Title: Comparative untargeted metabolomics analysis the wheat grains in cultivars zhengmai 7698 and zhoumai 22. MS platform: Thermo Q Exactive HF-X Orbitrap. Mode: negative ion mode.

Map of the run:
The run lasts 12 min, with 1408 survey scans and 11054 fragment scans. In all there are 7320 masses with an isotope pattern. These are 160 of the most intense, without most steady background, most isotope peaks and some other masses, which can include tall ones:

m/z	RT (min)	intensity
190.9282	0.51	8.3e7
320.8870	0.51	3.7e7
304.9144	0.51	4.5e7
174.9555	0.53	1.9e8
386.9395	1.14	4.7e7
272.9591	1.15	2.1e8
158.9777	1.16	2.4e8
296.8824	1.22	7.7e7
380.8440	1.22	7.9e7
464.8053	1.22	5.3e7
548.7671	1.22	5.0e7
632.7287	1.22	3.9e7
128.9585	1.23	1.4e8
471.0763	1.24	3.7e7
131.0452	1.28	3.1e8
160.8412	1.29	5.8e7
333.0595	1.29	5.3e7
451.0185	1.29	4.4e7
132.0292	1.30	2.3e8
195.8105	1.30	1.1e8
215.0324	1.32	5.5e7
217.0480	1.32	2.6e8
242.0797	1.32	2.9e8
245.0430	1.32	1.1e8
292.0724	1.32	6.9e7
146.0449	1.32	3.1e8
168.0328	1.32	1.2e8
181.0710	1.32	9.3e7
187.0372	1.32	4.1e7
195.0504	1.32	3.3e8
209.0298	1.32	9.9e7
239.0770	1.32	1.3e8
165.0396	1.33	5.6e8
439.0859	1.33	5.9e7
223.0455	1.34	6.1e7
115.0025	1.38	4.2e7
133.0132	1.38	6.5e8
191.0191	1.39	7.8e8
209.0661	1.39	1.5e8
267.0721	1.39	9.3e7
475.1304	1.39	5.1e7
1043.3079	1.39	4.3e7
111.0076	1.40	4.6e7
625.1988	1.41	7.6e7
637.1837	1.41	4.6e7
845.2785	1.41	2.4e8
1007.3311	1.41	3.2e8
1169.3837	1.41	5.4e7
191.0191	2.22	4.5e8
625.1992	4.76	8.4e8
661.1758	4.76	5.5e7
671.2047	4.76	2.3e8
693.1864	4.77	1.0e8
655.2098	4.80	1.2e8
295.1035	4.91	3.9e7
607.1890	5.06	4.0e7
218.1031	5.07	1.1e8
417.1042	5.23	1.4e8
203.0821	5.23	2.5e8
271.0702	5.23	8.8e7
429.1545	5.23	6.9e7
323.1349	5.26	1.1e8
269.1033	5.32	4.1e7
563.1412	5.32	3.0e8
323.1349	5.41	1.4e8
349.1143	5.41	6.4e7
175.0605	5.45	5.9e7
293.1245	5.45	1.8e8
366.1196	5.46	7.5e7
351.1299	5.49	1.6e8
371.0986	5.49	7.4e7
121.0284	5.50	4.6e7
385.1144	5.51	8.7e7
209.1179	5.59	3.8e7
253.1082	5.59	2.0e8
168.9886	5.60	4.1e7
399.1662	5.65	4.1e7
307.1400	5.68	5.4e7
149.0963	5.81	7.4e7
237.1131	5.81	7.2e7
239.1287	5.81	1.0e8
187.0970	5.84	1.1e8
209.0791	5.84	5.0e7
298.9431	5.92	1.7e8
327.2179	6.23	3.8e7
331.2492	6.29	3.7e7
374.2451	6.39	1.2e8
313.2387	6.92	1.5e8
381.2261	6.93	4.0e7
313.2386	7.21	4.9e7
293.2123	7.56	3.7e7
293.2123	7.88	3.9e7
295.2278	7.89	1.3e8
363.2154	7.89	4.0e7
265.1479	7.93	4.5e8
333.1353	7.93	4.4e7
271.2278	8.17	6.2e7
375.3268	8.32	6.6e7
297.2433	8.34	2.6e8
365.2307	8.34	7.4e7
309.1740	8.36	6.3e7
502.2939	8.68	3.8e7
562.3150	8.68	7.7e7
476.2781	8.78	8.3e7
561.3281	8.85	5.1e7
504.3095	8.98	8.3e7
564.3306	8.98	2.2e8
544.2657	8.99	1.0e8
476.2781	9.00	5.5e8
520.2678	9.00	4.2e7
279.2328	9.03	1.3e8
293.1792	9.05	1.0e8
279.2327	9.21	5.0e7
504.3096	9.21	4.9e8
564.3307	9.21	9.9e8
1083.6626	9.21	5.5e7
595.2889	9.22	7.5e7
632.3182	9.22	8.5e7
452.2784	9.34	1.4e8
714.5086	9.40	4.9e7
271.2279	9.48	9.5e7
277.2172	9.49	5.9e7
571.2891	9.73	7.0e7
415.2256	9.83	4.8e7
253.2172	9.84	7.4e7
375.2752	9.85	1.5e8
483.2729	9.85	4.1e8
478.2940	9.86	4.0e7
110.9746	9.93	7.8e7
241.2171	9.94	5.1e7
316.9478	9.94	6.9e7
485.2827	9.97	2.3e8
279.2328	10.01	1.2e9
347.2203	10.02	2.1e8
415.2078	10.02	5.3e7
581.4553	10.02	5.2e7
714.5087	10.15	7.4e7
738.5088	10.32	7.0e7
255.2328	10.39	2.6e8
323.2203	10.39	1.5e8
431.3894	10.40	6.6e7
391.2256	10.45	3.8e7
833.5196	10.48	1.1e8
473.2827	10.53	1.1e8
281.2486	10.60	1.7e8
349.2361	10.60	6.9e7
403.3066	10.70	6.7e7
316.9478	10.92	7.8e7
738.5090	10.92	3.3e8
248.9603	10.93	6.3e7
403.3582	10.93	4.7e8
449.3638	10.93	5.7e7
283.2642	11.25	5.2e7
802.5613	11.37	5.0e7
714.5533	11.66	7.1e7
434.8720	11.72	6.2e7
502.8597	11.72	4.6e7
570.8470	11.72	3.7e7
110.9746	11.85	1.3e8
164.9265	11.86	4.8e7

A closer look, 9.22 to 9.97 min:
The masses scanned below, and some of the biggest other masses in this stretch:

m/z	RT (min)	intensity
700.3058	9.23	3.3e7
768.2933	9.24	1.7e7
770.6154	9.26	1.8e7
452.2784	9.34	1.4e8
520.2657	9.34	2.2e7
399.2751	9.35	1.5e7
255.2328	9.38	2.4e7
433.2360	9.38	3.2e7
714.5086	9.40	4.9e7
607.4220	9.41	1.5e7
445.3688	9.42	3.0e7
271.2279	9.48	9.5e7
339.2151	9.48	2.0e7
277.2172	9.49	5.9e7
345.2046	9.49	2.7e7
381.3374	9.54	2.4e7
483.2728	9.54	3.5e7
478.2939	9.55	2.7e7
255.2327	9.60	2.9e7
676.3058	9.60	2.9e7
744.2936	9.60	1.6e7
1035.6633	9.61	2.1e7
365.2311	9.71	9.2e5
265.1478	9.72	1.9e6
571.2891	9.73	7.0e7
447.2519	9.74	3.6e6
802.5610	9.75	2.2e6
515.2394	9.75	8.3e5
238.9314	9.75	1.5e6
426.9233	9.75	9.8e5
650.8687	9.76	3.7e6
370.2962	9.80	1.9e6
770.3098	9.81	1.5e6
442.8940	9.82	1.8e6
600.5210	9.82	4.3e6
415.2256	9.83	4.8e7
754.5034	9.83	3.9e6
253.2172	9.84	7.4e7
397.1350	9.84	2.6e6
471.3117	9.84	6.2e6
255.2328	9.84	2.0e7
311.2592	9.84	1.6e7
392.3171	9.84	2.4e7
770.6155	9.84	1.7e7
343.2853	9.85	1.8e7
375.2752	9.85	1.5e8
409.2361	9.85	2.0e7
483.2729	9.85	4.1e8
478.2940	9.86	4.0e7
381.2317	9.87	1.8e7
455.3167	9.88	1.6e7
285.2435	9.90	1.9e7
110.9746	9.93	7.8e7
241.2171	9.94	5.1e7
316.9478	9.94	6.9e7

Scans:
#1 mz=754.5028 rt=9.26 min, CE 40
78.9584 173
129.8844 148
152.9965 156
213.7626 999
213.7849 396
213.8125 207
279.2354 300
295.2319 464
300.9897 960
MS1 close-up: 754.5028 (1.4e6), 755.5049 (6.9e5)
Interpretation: Ion formula probably C41H73NO9P-.

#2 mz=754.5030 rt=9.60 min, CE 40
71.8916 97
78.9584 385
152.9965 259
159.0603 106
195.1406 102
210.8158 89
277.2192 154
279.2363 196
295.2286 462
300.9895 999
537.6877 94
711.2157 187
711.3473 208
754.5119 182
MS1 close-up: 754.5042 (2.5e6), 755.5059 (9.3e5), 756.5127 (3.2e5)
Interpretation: Ion formula probably C41H73NO9P-. This scan alone may not settle the call.

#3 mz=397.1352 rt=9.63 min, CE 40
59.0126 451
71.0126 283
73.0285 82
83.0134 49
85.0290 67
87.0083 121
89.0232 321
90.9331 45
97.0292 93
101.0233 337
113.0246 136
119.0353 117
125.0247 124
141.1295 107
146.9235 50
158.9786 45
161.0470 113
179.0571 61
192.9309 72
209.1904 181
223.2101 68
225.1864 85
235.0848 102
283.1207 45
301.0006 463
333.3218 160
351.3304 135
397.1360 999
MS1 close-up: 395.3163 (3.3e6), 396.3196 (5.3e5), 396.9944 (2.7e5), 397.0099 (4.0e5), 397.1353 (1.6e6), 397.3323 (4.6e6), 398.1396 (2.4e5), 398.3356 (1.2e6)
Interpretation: Ion C15H25O12-, likely [M-H]- of C15H26O12; structure open. Confidence 0.80. Likely class: Organooxygen compounds. The spectrum may be mixed.
Peak formulas, by exact mass: 397.1360 C15H25O12- precursor; 113.0246 C5H5O3-; 101.0233 C4H5O3-; 97.0292 C5H5O2-; 89.0232 C3H5O3-; 87.0083 C3H3O3-; 85.0290 C4H5O2-; 83.0134 C4H3O2-; 73.0285 C3H5O2-; 71.0126 C3H3O2-; 59.0126 C2H3O2-

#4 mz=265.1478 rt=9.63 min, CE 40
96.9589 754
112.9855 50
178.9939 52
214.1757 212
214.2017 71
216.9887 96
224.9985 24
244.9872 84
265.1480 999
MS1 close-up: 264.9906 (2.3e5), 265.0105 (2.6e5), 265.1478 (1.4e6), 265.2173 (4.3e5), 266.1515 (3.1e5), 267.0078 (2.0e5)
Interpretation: Formula candidates: C12H25O4S- 0.10. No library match.

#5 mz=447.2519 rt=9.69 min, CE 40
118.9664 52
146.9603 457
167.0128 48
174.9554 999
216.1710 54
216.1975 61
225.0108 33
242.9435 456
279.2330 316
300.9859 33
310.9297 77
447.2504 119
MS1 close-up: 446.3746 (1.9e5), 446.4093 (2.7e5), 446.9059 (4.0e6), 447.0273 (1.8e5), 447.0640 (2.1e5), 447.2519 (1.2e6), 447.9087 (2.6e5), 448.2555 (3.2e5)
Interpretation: Ion C22H40O7P-, likely [M-H]- of C22H41O7P; structure open. Some main peaks are unassigned, so the spectrum may be mixed. The spectrum may be mixed.

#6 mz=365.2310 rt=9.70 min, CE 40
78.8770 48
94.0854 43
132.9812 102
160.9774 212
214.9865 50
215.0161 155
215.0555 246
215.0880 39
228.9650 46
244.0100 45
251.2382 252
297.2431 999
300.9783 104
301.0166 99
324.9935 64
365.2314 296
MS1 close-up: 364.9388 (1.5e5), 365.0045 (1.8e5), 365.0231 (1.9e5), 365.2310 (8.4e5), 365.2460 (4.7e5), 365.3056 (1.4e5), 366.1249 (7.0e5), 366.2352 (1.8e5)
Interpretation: Ion formula probably C19H34NaO5-. Another ion of the same compound would help confirm this. The spectrum may be mixed.

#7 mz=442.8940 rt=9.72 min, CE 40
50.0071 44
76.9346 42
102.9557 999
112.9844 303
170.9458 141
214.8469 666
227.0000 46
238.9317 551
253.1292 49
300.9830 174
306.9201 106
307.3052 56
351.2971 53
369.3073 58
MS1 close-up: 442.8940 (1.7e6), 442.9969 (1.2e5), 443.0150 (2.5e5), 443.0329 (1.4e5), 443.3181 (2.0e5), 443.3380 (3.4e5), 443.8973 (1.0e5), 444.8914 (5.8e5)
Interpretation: Reads as inorganic or metal-containing ion. Confidence 0.80.

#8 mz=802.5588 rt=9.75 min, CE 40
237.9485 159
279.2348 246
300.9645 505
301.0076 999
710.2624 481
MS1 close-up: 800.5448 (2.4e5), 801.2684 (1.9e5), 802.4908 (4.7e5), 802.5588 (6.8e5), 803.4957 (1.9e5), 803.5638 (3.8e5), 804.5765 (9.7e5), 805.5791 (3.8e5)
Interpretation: Ion formula probably C43H81NO10P-.

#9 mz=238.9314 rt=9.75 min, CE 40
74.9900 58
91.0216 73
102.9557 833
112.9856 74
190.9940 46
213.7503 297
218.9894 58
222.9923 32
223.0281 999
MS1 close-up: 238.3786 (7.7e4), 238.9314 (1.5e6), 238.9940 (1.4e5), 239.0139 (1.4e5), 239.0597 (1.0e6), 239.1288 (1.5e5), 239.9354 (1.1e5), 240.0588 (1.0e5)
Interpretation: Likely salt cluster ion: C3H3O6ClNa3-. Confidence 0.93. The spectrum may be mixed.

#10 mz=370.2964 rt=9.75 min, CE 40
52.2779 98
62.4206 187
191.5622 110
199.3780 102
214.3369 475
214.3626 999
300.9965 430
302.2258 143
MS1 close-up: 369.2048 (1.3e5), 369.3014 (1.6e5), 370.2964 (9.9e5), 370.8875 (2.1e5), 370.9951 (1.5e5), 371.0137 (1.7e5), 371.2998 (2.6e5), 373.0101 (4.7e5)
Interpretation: Ion formula probably C21H40NO4-. Another ion of the same compound would help confirm this. Some main peaks are unassigned, so the spectrum may be mixed.

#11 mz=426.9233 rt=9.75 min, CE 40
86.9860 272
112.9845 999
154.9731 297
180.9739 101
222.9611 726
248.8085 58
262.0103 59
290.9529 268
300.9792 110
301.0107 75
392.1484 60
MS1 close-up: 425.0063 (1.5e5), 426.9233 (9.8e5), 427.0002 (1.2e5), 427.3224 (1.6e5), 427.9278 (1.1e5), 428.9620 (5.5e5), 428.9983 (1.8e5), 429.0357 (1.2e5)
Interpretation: Reads as inorganic or metal-containing ion. Confidence 0.80.

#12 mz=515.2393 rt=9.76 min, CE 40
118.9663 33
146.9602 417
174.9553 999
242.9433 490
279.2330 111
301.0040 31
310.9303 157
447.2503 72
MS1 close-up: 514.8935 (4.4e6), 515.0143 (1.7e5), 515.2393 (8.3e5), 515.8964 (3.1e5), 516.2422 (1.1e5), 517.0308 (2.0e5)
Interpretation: Elutes with scan 5, and together they fit one molecule, C22H41O7P, as [M-H]- there and [M-H+HCOONa]- here. The ion is then C23H41NaO9P-.
Peak formulas, by exact mass: 447.2503 C22H40O7P-

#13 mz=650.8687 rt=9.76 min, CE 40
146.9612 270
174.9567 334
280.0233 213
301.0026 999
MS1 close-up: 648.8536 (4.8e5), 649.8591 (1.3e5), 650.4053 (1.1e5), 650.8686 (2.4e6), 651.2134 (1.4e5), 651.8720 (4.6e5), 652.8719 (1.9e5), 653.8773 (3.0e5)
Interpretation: Reads as inorganic or metal-containing ion. This scan alone may not settle the call. Confidence 0.78.

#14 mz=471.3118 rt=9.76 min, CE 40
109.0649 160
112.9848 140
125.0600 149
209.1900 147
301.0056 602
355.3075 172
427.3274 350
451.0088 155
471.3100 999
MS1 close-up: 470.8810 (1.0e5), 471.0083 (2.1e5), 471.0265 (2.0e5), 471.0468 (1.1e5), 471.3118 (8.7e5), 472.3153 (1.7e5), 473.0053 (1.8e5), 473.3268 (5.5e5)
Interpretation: Ion formula C29H43O5-; adduct and structure open. This scan alone may not settle the call.

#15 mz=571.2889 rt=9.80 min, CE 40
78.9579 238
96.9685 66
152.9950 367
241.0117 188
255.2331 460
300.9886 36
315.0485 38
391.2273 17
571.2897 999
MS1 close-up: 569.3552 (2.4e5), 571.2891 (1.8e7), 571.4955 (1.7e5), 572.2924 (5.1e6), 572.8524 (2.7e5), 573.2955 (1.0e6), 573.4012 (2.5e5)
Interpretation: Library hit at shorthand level: LPI 16:0 | C25H49O12P | [M-H]-. The spectrum gives chain length, not branching or attachment site. Class: lysophosphatidylinositol.
Peak formulas, by exact mass: 571.2897 C25H48O12P- precursor; 152.9950 C3H6O5P-; 96.9685 H2O4P-; 78.9579 O3P-

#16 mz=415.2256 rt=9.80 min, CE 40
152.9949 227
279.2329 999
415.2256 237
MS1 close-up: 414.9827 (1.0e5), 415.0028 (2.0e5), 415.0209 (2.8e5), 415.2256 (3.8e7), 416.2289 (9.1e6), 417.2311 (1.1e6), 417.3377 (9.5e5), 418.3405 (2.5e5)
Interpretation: Ion formula probably C21H36O6P-. Another ion of the same compound would help confirm this.

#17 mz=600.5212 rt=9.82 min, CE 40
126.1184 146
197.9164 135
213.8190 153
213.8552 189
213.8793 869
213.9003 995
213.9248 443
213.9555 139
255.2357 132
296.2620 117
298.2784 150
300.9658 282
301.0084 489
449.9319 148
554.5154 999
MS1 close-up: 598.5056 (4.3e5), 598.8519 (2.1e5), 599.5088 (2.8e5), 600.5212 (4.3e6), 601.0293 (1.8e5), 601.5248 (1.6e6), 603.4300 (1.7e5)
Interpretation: Ion formula probably C35H70NO6-. Some main peaks are unassigned, so the spectrum may be mixed.

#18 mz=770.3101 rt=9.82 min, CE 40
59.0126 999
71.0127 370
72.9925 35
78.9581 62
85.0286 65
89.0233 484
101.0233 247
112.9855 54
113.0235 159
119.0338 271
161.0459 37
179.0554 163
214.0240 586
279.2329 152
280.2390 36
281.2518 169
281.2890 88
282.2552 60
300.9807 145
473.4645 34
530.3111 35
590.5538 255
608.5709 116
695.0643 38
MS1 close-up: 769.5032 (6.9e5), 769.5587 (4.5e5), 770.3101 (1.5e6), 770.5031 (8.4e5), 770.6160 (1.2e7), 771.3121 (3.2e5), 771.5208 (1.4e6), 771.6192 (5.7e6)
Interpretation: No confident formula. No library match. The spectrum may be mixed.

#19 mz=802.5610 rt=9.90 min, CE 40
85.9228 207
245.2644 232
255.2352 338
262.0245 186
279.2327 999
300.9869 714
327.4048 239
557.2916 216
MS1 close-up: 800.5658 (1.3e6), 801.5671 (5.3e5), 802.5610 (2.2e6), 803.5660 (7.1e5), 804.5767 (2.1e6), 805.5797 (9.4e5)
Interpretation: Ion formula C43H81NO10P-; adduct and structure open.

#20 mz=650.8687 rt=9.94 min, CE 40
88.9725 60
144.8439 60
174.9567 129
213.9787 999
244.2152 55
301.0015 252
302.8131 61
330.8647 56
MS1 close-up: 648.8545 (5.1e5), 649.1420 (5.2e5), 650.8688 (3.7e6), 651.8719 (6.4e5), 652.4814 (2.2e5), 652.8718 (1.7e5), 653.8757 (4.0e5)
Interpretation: Reads as inorganic or metal-containing ion. Confidence 0.65.

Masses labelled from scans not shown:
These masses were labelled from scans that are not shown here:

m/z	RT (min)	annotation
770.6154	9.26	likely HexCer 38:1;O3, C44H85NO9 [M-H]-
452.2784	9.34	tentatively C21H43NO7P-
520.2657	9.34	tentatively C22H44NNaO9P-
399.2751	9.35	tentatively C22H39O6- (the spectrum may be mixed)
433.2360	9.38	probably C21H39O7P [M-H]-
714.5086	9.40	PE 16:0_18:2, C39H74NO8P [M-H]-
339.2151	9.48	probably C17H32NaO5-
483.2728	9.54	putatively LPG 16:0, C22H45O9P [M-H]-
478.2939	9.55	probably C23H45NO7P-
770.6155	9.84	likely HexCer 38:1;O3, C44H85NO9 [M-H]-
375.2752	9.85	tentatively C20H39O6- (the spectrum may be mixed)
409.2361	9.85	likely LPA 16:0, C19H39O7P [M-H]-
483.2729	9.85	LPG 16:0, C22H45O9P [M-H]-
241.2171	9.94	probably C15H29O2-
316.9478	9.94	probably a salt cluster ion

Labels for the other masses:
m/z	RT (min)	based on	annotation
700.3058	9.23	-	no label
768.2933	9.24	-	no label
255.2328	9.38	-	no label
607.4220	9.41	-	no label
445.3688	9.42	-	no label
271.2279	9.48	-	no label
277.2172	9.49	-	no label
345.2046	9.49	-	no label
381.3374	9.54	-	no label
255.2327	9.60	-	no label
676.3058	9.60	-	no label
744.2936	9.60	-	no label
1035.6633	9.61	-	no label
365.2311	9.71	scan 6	tentatively C19H34NaO5- (the spectrum may be mixed)
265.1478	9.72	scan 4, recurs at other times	no label (perhaps background, or a peak's tail)
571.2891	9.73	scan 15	putatively LPI 16:0, C25H49O12P [M-H]-
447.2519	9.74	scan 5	probably C22H41O7P [M-H]- (the spectrum may be mixed)
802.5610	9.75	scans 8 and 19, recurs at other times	tentatively C43H81NO10P- (perhaps background, or a peak's tail)
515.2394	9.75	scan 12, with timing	probably [M-H+HCOONa]- of the molecule that gives 447.2519 (C22H41O7P)
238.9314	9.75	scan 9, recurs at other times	probably a salt cluster ion (perhaps background, or a peak's tail)
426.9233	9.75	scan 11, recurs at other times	probably an inorganic or metal-containing ion (perhaps background, or a peak's tail)
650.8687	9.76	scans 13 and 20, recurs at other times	probably an inorganic or metal-containing ion (perhaps background, or a peak's tail)
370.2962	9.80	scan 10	tentatively C21H40NO4- (the spectrum may be mixed)
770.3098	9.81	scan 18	no label
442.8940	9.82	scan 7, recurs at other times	probably an inorganic or metal-containing ion (perhaps background, or a peak's tail)
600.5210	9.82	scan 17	tentatively C35H70NO6- (the spectrum may be mixed)
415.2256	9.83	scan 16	tentatively C21H36O6P-
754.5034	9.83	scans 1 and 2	tentatively C41H73NO9P-
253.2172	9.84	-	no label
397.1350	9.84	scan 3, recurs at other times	probably C15H26O12 [M-H]- (the spectrum may be mixed) (perhaps background, or a peak's tail)
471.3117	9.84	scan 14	probably C29H43O5-
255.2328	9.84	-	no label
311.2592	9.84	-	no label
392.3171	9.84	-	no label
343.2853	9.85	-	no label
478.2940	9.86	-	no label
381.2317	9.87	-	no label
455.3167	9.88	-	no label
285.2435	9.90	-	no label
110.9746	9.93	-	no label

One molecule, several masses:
- At 9.74 min, 2 masses probably come from one molecule, C22H41O7P: 447.2519 [M-H]- and 515.2394 [M-H+HCOONa]-.